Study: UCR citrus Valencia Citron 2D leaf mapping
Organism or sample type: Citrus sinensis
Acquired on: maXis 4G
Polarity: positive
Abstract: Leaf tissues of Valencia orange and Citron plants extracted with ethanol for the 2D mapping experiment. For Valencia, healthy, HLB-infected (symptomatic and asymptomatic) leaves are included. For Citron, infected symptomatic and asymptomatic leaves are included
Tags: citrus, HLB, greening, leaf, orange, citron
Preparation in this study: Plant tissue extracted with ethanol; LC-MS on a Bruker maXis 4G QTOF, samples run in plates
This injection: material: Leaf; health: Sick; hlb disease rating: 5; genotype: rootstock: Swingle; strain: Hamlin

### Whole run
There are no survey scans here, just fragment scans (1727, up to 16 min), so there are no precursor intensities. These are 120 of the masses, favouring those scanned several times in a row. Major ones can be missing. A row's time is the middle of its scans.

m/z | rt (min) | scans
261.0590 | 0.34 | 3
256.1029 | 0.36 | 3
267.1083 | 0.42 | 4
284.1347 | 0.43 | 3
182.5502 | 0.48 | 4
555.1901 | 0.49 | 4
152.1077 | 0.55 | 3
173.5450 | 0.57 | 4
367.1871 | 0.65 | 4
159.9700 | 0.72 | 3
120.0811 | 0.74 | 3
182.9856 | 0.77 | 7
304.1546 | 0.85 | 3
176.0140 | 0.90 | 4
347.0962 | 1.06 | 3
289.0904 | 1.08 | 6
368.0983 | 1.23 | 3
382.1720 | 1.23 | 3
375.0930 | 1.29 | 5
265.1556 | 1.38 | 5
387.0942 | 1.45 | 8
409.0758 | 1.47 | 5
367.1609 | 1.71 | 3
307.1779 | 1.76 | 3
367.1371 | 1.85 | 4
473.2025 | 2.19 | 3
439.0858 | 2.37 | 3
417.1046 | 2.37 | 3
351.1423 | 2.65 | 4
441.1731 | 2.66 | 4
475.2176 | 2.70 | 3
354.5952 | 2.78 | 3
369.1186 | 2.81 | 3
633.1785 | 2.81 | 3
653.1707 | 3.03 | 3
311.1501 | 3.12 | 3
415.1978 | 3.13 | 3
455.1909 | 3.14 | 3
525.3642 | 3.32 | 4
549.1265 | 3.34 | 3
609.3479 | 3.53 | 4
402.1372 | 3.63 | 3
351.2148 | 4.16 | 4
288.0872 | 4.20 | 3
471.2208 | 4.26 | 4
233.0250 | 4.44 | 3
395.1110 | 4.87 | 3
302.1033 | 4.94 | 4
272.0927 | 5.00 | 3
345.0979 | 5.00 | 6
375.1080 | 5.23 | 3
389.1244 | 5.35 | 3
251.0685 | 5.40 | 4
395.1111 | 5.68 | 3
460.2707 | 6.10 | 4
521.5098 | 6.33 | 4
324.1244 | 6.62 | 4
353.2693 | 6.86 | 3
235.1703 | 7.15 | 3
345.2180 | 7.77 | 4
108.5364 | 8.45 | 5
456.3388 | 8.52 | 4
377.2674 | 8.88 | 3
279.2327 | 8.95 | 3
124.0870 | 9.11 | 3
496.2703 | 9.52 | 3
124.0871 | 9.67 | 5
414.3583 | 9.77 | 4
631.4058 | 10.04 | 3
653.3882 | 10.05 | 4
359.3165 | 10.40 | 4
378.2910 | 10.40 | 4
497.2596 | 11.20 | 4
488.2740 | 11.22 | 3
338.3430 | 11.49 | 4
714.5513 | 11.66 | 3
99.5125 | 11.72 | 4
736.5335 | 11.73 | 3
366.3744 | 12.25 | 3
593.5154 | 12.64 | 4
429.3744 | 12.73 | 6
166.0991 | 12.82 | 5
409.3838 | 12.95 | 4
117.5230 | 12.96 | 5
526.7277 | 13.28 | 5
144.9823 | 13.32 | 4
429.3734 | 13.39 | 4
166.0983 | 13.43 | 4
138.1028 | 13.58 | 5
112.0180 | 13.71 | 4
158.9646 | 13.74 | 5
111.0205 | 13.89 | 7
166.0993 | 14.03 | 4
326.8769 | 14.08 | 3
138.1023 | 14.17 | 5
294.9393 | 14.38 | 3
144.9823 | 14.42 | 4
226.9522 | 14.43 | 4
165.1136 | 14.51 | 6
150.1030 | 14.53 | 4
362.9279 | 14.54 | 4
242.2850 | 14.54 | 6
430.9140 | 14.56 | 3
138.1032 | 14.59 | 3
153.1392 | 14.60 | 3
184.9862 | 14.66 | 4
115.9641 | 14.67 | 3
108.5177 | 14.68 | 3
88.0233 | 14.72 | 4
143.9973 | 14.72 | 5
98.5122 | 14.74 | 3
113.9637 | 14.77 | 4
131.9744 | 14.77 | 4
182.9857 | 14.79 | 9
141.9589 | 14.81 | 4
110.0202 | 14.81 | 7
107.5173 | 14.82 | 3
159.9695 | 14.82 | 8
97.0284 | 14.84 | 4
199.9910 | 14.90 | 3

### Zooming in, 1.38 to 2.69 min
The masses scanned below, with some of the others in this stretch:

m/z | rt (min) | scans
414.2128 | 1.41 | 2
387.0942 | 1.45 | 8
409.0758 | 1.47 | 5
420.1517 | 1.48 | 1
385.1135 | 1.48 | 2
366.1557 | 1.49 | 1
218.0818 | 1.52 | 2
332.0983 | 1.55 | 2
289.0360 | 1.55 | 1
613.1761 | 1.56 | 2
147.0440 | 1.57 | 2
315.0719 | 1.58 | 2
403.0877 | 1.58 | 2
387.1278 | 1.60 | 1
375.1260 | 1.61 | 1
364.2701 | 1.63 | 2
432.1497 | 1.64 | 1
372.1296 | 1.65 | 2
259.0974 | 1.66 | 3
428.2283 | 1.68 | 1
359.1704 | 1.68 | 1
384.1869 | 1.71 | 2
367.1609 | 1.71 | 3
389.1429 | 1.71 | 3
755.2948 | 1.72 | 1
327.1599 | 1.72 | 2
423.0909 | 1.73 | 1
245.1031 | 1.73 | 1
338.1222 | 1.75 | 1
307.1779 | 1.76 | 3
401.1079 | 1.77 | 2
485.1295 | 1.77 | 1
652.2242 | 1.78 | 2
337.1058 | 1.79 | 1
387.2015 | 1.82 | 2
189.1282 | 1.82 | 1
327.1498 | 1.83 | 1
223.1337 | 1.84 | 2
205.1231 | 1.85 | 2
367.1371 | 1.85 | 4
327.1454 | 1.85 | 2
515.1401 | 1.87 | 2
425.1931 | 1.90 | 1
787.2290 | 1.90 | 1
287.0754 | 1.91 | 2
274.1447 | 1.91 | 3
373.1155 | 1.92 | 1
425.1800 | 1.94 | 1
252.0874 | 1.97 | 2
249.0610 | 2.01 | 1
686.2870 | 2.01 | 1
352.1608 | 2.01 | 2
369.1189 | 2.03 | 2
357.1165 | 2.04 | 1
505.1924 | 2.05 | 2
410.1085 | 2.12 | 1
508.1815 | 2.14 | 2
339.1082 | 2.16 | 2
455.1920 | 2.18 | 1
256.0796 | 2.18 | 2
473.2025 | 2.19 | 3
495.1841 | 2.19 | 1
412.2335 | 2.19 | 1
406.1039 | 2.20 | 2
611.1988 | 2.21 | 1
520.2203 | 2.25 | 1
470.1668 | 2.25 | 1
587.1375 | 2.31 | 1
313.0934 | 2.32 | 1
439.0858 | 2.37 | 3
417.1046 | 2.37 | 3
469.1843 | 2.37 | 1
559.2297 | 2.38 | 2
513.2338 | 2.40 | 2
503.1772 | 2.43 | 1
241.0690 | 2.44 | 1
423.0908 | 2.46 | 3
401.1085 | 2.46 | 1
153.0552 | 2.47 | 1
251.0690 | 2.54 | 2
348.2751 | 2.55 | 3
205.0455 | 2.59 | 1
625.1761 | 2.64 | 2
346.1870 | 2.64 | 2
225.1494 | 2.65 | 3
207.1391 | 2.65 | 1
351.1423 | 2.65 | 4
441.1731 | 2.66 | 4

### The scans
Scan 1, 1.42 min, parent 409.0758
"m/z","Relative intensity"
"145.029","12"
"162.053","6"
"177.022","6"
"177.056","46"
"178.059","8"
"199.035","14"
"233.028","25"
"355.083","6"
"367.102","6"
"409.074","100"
[M+Na]+ of C16H18O11, probably O-Feruloylgalactaric acid, COc1cc(C=CC(=O)OC(C(=O)O)C(O)C(O)C(O)C(=O)O)ccc1O. This scan alone may not settle the call.
Fragment ions: m/z 409.074 C16H18NaO11+ precursor; m/z 177.056 C10H9O3+ feruloyl acylium; m/z 145.029 C9H5O2+
Candidates for C16H18O11 [M+Na]+, with the chance of each: O-Feruloylgalactaric acid, COc1cc(C=CC(=O)OC(C(=O)O)C(O)C(O)C(O)C(=O)O)ccc1O (0.80); not listed (0.20)

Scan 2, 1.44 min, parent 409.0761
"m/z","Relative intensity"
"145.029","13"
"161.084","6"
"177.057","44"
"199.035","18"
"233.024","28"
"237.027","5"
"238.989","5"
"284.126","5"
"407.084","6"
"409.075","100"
The ion is C16H18NaO11+. This scan alone may not settle the call.

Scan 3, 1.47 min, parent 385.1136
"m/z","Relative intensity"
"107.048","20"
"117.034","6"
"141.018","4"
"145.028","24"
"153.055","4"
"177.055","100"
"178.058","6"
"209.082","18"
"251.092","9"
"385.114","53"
C17H21O10+; most likely C17H20O10 as [M+H]+. No structure assigned.
Fragment ions: m/z 385.114 C17H21O10+ precursor; m/z 251.092 C13H15O5+; m/z 209.082 C11H13O4+; m/z 177.055 C10H9O3+; m/z 145.028 C9H5O2+; m/z 141.018 C6H5O4+; m/z 117.034 C8H5O+
Candidates for C17H20O10 [M+H]+, with the chance of each: COC(=O)C=Cc1ccc(OC2OC(C(=O)O)C(O)C(O)C2O)c(OC)c1 (in silico) (0.16); not listed (0.84)

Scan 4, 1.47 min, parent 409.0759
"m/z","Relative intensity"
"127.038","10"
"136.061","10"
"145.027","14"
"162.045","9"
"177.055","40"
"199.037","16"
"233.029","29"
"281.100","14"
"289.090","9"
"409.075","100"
[M+Na]+ of C16H18O11, probably O-Feruloylgalactaric acid, COc1cc(C=CC(=O)OC(C(=O)O)C(O)C(O)C(O)C(=O)O)ccc1O. Class: Organooxygen compounds. This scan alone may not settle the call.
Fragment ions: m/z 409.075 C16H18NaO11+ precursor; m/z 199.037 C10H8NaO3+; m/z 177.055 C10H9O3+ feruloyl acylium; m/z 127.038 C4H8NaO3+
Candidates for C16H18O11 [M+Na]+, with the chance of each: O-Feruloylgalactaric acid, COc1cc(C=CC(=O)OC(C(=O)O)C(O)C(O)C(O)C(=O)O)ccc1O (0.79); not listed (0.21)

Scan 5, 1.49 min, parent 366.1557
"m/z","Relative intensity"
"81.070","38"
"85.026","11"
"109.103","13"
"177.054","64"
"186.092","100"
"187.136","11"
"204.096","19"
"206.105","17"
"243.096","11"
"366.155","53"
Mass differences fit C6H12O6 to 186.092. Formula: undetermined. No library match.

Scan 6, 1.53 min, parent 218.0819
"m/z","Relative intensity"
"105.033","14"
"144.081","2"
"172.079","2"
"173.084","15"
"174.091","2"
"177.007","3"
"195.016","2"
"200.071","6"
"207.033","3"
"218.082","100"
[M+H]+ of C12H11NO3; best candidate, uncertain: 2-(1-methyl-4-oxoquinolin-2-yl)acetic acid, Cn1c(CC(=O)O)cc(=O)c2ccccc21.
Fragment ions: m/z 218.082 C12H12NO3+ precursor; m/z 200.071 C12H10NO2+; m/z 174.091 C11H12NO+; m/z 144.081 C10H10N+; m/z 105.033 C7H5O+
Candidates for C12H11NO3 [M+H]+, with the chance of each: 2-(1-methyl-4-oxoquinolin-2-yl)acetic acid, Cn1c(CC(=O)O)cc(=O)c2ccccc21 (0.55); 2-(1-methyl-2-oxoquinolin-4-yl)acetic acid, Cn1c(=O)cc(CC(=O)O)c2ccccc21 (0.06); not listed (0.39)

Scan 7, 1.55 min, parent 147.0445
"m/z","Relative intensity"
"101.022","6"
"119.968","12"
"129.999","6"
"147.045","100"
Best ion formula, uncertain: C9H7O2+. This scan alone may not settle the call.

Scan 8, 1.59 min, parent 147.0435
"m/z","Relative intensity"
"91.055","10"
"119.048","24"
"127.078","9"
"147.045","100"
Best ion formula, uncertain: C9H7O2+. May be an in-source fragment.
Fragment ions: m/z 147.045 C9H7O2+ precursor; m/z 119.048 C8H7O+; m/z 91.055 C7H7+

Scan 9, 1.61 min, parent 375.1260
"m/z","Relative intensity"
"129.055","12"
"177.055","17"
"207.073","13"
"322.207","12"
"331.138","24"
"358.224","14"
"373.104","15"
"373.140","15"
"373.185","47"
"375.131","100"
Mass differences fit CO2 to 331.138. Formula: undetermined. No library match.

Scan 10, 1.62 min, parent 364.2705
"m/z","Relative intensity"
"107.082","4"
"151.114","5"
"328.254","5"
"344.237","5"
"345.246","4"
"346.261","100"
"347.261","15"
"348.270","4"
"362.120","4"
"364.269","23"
C18H38NO6+; most likely C18H37NO6 as [M+H]+. No structure assigned. This scan alone may not settle the call.
Fragment ions: m/z 364.269 C18H38NO6+ precursor; m/z 346.261 C18H36NO5+
Candidates for C18H37NO6 [M+H]+, with the chance of each: OCCCC(O)CCCCCCCCC(O)C1NC(CO)C(O)C1O (0.10); OCCCC(O)C(O)CCCCCCCCC1NC(CO)C(O)C1O (0.04); OCCCCC(O)CCCCCCCC(O)C1NC(CO)C(O)C1O (in silico) (0.04); not listed (0.82)

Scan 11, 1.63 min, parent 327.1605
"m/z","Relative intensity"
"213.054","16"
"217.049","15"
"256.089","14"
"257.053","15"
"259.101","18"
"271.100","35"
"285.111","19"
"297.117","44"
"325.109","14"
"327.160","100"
Mass differences fit C4H8 to 271.100. Formula: undetermined. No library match.

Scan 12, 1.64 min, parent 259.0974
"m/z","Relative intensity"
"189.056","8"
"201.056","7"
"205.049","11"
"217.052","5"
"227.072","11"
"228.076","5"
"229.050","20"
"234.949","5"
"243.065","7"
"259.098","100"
C15H15O4+; most likely C15H14O4 as [M+H]+. No structure assigned.
Fragment ions: m/z 259.098 C15H15O4+ precursor; m/z 243.065 C14H11O4+; m/z 229.050 C13H9O4+; m/z 227.072 C14H11O3+; m/z 217.052 C12H9O4+; m/z 205.049 C11H9O4+; m/z 201.056 C12H9O3+; m/z 189.056 C11H9O3+
Candidates for C15H14O4 [M+H]+, with the chance of each: 5-Methoxyseselin, COc1cc2c(c3oc(=O)ccc13)C=CC(C)(C)O2 (0.07); Alloxanthoxyletin, COc1cc2oc(=O)ccc2c2c1C=CC(C)(C)O2 (0.05); Luvangetin, COc1c2c(cc3ccc(=O)oc13)C=CC(C)(C)O2 (0.05); Xanthoxyletin, COc1c2c(cc3oc(=O)ccc13)OC(C)(C)C=C2 (0.03); 5-methoxy-2,2-dimethylpyrano[3,2-h]chromen-9-one, COc1cc2ccc(=O)oc2c2c1C=CC(C)(C)O2 (0.03); not listed (0.77)

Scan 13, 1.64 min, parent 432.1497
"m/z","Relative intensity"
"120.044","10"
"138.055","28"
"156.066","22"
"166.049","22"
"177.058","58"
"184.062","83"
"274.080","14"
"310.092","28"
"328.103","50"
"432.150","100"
Best ion formula, uncertain: C18H26NO11+.
Fragment ions: m/z 432.150 C18H26NO11+ precursor; m/z 328.103 C14H18NO8+; m/z 310.092 C14H16NO7+; m/z 184.062 C8H10NO4+; m/z 166.049 C8H8NO3+; m/z 156.066 C7H10NO3+; m/z 138.055 C7H8NO2+; m/z 120.044 C7H6NO+

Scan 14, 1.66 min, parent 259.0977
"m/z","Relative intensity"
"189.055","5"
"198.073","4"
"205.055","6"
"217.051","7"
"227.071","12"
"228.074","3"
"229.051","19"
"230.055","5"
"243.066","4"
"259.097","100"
C15H15O4+; most likely C15H14O4 as [M+H]+. No structure assigned.
Fragment ions: m/z 259.097 C15H15O4+ precursor; m/z 243.066 C14H11O4+; m/z 229.051 C13H9O4+; m/z 227.071 C14H11O3+; m/z 217.051 C12H9O4+; m/z 189.055 C11H9O3+
Candidates for C15H14O4 [M+H]+, with the chance of each: Xanthoxyletin, COc1c2c(cc3oc(=O)ccc13)OC(C)(C)C=C2 (0.24); 5-Methoxyseselin, COc1cc2c(c3oc(=O)ccc13)C=CC(C)(C)O2 (0.07); not listed (0.69)

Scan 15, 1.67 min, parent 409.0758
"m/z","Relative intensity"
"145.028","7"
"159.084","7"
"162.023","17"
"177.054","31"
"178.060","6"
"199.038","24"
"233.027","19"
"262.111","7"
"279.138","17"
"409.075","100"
[M+Na]+ of C16H18O11; best candidate, uncertain: O-Feruloylgalactaric acid, COc1cc(C=CC(=O)OC(C(=O)O)C(O)C(O)C(O)C(=O)O)ccc1O.
Fragment ions: m/z 409.075 C16H18NaO11+ precursor; m/z 233.027 C6H10NaO8+; m/z 145.028 C9H5O2+
Candidates for C16H18O11 [M+Na]+, with the chance of each: O-Feruloylgalactaric acid, COc1cc(C=CC(=O)OC(C(=O)O)C(O)C(O)C(O)C(=O)O)ccc1O (0.51); not listed (0.49)

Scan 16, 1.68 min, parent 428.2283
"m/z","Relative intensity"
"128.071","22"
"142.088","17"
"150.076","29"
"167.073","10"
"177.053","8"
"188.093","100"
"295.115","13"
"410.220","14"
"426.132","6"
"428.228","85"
Mass differences fit H2O to 410.220. Fragments with one fitting formula: 142.088 C7H12NO2+. Formula: undetermined. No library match.

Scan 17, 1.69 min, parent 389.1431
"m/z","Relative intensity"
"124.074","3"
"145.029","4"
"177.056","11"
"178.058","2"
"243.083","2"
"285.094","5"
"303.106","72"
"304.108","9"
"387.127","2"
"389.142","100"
C15H26NaO10+; most likely C15H26O10 as [M+Na]+. No structure assigned.
Fragment ions: m/z 389.142 C15H26NaO10+ precursor; m/z 285.094 C11H18NaO7+; m/z 177.056 C10H9O3+; m/z 145.029 C9H5O2+

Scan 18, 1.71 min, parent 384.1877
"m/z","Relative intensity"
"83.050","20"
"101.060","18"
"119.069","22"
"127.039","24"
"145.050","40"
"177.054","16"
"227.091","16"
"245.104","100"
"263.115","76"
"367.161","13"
Appears at about the same time as scan 17, and together they fit one molecule, C15H26O10, as [M+Na]+ there and [M+NH4]+ here. So this ion is probably C15H30NO10+.
Fragment ions: m/z 367.161 C15H27O10+; m/z 263.115 C11H19O7+; m/z 177.054 C10H9O3+; m/z 145.050 C6H9O4+; m/z 127.039 C6H7O3+; m/z 119.069 C5H11O3+; m/z 101.060 C5H9O2+; m/z 83.050 C5H7O+

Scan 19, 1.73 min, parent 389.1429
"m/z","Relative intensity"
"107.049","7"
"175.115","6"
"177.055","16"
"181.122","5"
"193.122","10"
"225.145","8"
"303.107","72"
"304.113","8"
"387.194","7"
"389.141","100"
C15H26NaO10+; most likely C15H26O10 as [M+Na]+. No structure assigned. This scan alone may not settle the call.
Fragment ions: m/z 389.141 C15H26NaO10+ precursor; m/z 225.145 C11H22NaO3+; m/z 193.122 C12H17O2+; m/z 177.055 C10H9O3+; m/z 107.049 C7H7O+

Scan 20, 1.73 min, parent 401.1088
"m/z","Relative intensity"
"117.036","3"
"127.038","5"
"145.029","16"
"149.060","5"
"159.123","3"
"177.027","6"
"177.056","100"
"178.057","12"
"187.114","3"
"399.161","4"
Best ion formula, uncertain: C17H21O11+. This ion alone may not settle the call.
Fragment ions: m/z 177.056 C10H9O3+; m/z 149.060 C9H9O2+; m/z 145.029 C9H5O2+; m/z 127.038 C6H7O3+

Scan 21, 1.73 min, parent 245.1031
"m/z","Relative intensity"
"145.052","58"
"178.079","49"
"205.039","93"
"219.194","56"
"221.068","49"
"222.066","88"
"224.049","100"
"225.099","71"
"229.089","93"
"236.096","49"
Best ion formula, uncertain: C11H17O6+. This scan alone may not settle the call. Some main peaks are unassigned, so the spectrum may be mixed.

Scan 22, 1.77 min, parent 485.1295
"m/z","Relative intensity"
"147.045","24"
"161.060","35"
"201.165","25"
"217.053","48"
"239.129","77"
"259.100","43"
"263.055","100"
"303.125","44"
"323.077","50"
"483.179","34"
Best ion formula, uncertain: C21H25O13+.
Fragment ions: m/z 323.077 C15H15O8+; m/z 303.125 C17H19O5+; m/z 263.055 C13H11O6+; m/z 239.129 C13H19O4+; m/z 201.165 C15H21+; m/z 161.060 C10H9O2+; m/z 147.045 C9H7O2+

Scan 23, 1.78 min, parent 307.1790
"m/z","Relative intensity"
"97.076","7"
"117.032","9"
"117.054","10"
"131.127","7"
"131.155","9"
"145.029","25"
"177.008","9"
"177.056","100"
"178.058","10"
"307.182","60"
Fragments with one fitting formula: 131.155 C7H19N2+, 117.054 C5H9O3+. Formula: undetermined. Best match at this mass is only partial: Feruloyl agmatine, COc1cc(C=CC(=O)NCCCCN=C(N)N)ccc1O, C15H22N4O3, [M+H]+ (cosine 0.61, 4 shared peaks).

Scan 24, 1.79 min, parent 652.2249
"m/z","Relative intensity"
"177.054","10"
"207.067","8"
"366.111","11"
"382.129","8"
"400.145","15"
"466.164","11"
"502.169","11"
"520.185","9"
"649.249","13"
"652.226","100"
C30H38NO15+; most likely C30H37NO15 as [M+H]+. No structure assigned. This scan alone may not settle the call.
Fragment ions: m/z 652.226 C30H38NO15+ precursor; m/z 520.185 C25H30NO11+; m/z 502.169 C25H28NO10+; m/z 400.145 C14H26NO12+; m/z 382.129 C21H20NO6+; m/z 207.067 C11H11O4+; m/z 177.054 C10H9O3+

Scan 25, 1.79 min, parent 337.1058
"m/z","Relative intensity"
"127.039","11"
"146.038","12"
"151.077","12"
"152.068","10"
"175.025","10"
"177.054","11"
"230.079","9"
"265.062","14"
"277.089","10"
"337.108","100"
Best ion formula, uncertain: C18H18NaO5+. This scan alone may not settle the call.

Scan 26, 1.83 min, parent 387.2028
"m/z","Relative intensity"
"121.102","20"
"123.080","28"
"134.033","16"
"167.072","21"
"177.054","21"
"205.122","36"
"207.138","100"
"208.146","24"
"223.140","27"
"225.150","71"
Best ion formula, uncertain: C19H31O8+.
Fragment ions: m/z 225.150 C13H21O3+; m/z 207.138 C13H19O2+; m/z 205.122 C13H17O2+; m/z 177.054 C10H9O3+; m/z 167.072 C9H11O3+; m/z 123.080 C8H11O+; m/z 121.102 C9H13+
Candidates for C19H30O8 [M+H]+, with the chance of each: Macarangioside D, CC(C=CC1C(CO)=CC(=O)CC1(C)C)OC1OC(CO)C(O)C(O)C1O (0.10); CC(=O)C=CC12OC1(C)CC(OC1OC(CO)C(O)C(O)C1O)CC2(C)C (0.07); Apocynoside I, CC(O)C=CC1C(COC2OC(CO)C(O)C(O)C2O)=CC(=O)CC1(C)C (0.05); not listed (0.78)

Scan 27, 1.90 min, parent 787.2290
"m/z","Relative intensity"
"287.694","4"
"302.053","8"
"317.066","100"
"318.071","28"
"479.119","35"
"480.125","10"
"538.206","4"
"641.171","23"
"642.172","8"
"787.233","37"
The ion is C34H43O21+.
Fragment ions: m/z 787.233 C34H43O21+ precursor; m/z 641.171 C28H33O17+; m/z 479.119 C22H23O12+; m/z 317.066 C16H13O7+
Candidates, with the chance of each: COc1cc(-c2[o+]c3cc(O)cc(OC4OC(CO)C(O)C(O)C4O)c3cc2OC2OC(COC3OC(C)C(O)C(O)C3O)C(O)C(O)C2O)cc(O)c1O as [M]+ (0.07); COc1ccc(-c2oc3cc(OC4OC(CO)C(O)C(O)C4O)cc(O)c3c(=O)c2OC2OC(COC3OC(C)C(O)C(O)C3O)C(O)C(O)C2O)cc1O as [M+H]+ (0.07); COc1cc(-c2oc3cc(OC4OC(COC5OC(C)C(O)C(O)C5O)C(O)C(O)C4O)cc(O)c3c(=O)c2OC2OC(CO)C(O)C(O)C2O)ccc1O as [M+H]+ (0.05); COc1cc(-c2oc3cc(OC4OC(CO)C(O)C(O)C4O)cc(O)c3c(=O)c2OC2OC(COC3OC(C)C(O)C(O)C3O)C(O)C(O)C2O)ccc1O as [M+H]+ (0.05); not listed (0.76)

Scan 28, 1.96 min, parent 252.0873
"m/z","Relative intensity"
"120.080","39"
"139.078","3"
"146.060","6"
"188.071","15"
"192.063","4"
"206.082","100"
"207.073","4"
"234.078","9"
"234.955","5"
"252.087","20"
The ion is C12H14NO5+.
Fragment ions: m/z 252.087 C12H14NO5+ precursor; m/z 234.078 C12H12NO4+; m/z 206.082 C11H12NO3+; m/z 188.071 C11H10NO2+; m/z 146.060 C9H8NO+; m/z 120.080 C8H10N+

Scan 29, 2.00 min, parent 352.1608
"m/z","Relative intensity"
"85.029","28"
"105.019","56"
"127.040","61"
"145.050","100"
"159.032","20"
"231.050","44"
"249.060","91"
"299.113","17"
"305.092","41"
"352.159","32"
C14H26NO9+; most likely C14H22O9 as [M+NH4]+. No structure assigned.
Fragment ions: m/z 352.159 C14H26NO9+ precursor; m/z 299.113 C14H19O7+; m/z 249.060 C9H13O8+; m/z 145.050 C6H9O4+; m/z 127.040 C6H7O3+; m/z 105.019 C3H5O4+; m/z 85.029 C4H5O2+
Candidates for C14H22O9 [M+NH4]+, with the chance of each: CC(C)=CCOC1OC(COC(=O)CC(=O)O)C(O)C(O)C1O (in silico) (0.08); C=CC(C)(C)OC1OC(COC(=O)CC(=O)O)C(O)C(O)C1O (in silico) (0.03); not listed (0.89)

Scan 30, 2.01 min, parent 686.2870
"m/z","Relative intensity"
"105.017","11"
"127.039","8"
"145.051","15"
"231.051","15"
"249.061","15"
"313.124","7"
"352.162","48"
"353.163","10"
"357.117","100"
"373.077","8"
Comes out with scan 29, and together they fit one molecule, C14H22O9, as [M+NH4]+ there and [2M+NH4]+ here. So this ion is probably C28H48NO18+.
Fragment ions: m/z 373.077 C15H17O11+; m/z 357.117 C16H21O9+; m/z 352.162 C14H26NO9+; m/z 313.124 C22H17O2+; m/z 249.061 C9H13O8+; m/z 231.051 C9H11O7+; m/z 145.051 C6H9O4+; m/z 127.039 C6H7O3+; m/z 105.017 C3H5O4+

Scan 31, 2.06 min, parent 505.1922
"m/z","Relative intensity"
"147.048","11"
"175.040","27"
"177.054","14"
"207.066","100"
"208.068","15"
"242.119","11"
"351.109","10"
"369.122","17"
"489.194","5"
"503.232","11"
C22H33O13+; most likely C22H32O13 as [M+H]+. No structure assigned.
Fragment ions: m/z 369.122 C17H21O9+; m/z 207.066 C11H11O4+; m/z 177.054 C10H9O3+; m/z 175.040 C10H7O3+
Candidates for C22H32O13 [M+H]+, with the chance of each: COc1cc(C=CC(=O)OCC2OC(OCC(O)C(C)(O)CO)C(O)C(O)C2O)cc(OC)c1O (0.24); COc1cc(C=CC(=O)OCC2OC(OCC(C)(O)C(O)CO)C(O)C(O)C2O)cc(OC)c1O (0.10); not listed (0.66)

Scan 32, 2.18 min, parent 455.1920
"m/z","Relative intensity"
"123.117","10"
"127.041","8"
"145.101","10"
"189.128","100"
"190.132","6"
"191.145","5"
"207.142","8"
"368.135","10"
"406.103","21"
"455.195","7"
The ion is C22H31O10+.
Fragment ions: m/z 455.195 C22H31O10+ precursor; m/z 191.145 C13H19O+; m/z 189.128 C13H17O+; m/z 145.101 C11H13+; m/z 123.117 C9H15+

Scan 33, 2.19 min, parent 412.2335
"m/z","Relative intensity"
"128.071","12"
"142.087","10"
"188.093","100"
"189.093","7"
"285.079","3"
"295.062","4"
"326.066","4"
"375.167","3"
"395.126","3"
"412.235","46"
Formula: undetermined. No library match.

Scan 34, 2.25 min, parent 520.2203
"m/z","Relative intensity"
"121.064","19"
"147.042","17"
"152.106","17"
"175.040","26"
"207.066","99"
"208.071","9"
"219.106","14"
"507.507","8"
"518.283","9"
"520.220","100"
C26H34NO10+; most likely C26H33NO10 as [M+H]+. No structure assigned. This scan alone may not settle the call.
Fragment ions: m/z 520.220 C26H34NO10+ precursor; m/z 207.066 C11H11O4+; m/z 175.040 C10H7O3+; m/z 121.064 C8H9O+
Candidates for C26H33NO10 [M+H]+, with the chance of each: CNCCc1ccc(OC2OC(COC(=O)C=Cc3cc(OC)c(O)c(OC)c3)C(O)C(O)C2O)cc1 (in silico) (0.19); not listed (0.81)

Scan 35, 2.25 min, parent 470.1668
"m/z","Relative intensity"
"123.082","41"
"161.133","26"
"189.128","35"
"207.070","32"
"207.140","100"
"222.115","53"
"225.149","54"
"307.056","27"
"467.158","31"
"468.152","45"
Fragments with one fitting formula: 161.133 C12H17+, 123.082 C8H11O+. Formula: undetermined. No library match.

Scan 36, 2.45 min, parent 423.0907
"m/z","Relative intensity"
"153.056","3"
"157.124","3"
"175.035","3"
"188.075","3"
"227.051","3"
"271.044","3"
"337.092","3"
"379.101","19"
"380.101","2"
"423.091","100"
C17H20NaO11+; most likely C17H20O11 as [M+Na]+. No structure assigned.
Fragment ions: m/z 423.091 C17H20NaO11+ precursor; m/z 379.101 C16H20NaO9+; m/z 157.124 C9H17O2+; m/z 153.056 C8H9O3+

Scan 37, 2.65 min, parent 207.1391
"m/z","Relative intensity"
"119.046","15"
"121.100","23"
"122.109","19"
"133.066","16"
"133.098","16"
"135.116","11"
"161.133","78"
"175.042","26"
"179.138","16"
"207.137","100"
Best ion formula, uncertain: C13H19O2+.

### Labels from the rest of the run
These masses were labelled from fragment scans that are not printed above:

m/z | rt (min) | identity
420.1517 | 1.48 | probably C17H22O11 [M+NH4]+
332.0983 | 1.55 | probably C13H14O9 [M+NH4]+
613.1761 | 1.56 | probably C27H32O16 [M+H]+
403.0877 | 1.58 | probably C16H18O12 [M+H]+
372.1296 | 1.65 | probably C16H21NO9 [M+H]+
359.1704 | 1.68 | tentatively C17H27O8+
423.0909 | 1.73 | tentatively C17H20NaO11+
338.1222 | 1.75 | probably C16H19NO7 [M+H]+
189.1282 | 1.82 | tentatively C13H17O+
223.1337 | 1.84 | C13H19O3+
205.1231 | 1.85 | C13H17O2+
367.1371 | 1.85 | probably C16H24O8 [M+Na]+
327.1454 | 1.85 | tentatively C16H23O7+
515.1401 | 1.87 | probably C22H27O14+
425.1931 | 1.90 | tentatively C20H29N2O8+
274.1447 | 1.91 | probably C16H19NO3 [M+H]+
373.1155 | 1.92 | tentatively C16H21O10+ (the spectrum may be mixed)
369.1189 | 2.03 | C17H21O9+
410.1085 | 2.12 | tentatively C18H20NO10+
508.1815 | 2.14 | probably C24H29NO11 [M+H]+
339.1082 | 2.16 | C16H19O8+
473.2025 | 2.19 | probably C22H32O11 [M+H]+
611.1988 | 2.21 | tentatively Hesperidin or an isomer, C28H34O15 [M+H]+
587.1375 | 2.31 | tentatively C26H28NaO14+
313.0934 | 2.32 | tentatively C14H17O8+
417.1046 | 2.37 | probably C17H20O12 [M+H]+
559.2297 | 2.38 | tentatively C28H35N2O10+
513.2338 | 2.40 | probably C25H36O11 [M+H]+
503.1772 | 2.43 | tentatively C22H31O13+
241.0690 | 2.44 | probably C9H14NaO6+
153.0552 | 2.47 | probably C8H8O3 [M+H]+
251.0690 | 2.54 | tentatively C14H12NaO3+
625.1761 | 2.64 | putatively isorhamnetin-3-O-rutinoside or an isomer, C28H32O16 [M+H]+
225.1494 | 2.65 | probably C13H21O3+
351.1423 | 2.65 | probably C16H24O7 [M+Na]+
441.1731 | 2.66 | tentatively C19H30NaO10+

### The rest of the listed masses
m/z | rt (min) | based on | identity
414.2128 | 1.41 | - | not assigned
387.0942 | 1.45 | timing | probably [M+H]+ of the molecule that gives 409.0758 (likely O-Feruloylgalactaric acid)
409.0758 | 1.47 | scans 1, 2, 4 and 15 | likely O-Feruloylgalactaric acid, C16H18O11 [M+Na]+
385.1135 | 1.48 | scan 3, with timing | probably [M+H-H2O]+ of the molecule that gives 420.1517 (C17H22O11)
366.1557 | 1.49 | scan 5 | not assigned
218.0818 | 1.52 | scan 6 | tentatively 2-(1-methyl-4-oxoquinolin-2-yl)acetic acid, C12H11NO3 [M+H]+
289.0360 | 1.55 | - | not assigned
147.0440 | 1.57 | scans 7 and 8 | tentatively C9H7O2+
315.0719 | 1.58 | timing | probably [M+H]+ of the molecule that gives 332.0983 (C13H14O9)
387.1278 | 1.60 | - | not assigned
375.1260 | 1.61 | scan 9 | not assigned
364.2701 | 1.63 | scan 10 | probably C18H37NO6 [M+H]+
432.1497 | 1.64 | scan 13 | tentatively C18H26NO11+
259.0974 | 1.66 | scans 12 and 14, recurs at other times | probably C15H14O4 [M+H]+ (perhaps background, or a peak's tail)
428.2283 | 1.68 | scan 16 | not assigned
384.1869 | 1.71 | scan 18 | probably C15H26O10 [M+NH4]+
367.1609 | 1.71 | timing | probably [M+H]+ of the molecule that gives 384.1869 (C15H26O10)
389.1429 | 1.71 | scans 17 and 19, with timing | probably [M+Na]+ of the molecule that gives 384.1869 (C15H26O10)
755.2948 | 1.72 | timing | probably [2M+Na]+ of the molecule that gives 384.1869 (C15H26O10)
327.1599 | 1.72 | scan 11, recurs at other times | not assigned (perhaps background, or a peak's tail)
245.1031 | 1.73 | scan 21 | tentatively C11H17O6+ (the spectrum may be mixed)
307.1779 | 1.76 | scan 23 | not assigned
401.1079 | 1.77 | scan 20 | tentatively C17H21O11+
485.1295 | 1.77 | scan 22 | tentatively C21H25O13+
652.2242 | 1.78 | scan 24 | probably C30H37NO15 [M+H]+
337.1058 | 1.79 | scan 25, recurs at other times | tentatively C18H18NaO5+ (perhaps background, or a peak's tail)
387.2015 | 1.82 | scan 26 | tentatively C19H31O8+
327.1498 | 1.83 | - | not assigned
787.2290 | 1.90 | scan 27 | C34H43O21+
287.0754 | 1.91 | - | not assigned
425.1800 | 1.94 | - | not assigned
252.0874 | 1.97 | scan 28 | C12H14NO5+
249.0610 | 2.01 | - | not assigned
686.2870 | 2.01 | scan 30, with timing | probably [2M+NH4]+ of the molecule that gives 352.1608 (C14H22O9)
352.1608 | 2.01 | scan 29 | probably C14H22O9 [M+NH4]+
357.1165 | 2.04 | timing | probably [M+Na]+ of the molecule that gives 352.1608 (C14H22O9)
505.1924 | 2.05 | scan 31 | probably C22H32O13 [M+H]+
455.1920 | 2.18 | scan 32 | C22H31O10+
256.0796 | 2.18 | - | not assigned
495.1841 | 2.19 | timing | probably [M+Na]+ of the molecule that gives 473.2025 (C22H32O11)
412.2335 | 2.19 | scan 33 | not assigned
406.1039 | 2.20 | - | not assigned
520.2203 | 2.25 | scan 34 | probably C26H33NO10 [M+H]+
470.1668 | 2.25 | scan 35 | not assigned
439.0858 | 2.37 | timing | probably [M+Na]+ of the molecule that gives 417.1046 (C17H20O12)
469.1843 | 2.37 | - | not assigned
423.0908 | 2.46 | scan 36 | probably C17H20O11 [M+Na]+
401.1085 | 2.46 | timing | probably [M+H]+ of the molecule that gives 423.0908 (C17H20O11)
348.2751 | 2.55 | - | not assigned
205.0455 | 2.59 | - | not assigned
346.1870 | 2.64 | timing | probably [M+NH4]+ of the molecule that gives 351.1423 (C16H24O7)
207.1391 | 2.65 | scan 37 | tentatively C13H19O2+

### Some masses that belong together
- At 1.47 min, 2 masses probably come from one molecule, likely O-Feruloylgalactaric acid (C16H18O11): 409.0758 [M+Na]+ and 387.0942 [M+H]+.
- At 1.48 min, 2 masses probably come from one molecule, C17H22O11: 420.1517 [M+NH4]+ and 385.1135 [M+H-H2O]+.
- At 1.55 min, 2 masses probably come from one molecule, C13H14O9: 332.0983 [M+NH4]+ and 315.0719 [M+H]+.
- At 1.71 min, 4 masses probably come from one molecule, C15H26O10: 384.1869 [M+NH4]+, 367.1609 [M+H]+, 389.1429 [M+Na]+ and 755.2948 [2M+Na]+.
- At 2.01 min, 3 masses probably come from one molecule, C14H22O9: 352.1608 [M+NH4]+, 357.1165 [M+Na]+ and 686.2870 [2M+NH4]+.
- At 2.19 min, 2 masses probably come from one molecule, C22H32O11: 473.2025 [M+H]+ and 495.1841 [M+Na]+.
- At 2.37 min, 2 masses probably come from one molecule, C17H20O12: 417.1046 [M+H]+ and 439.0858 [M+Na]+.
- At 2.46 min, 2 masses probably come from one molecule, C17H20O11: 423.0908 [M+Na]+ and 401.1085 [M+H]+.
- At 2.65 min, 2 masses probably come from one molecule, C16H24O7: 351.1423 [M+Na]+ and 346.1870 [M+NH4]+.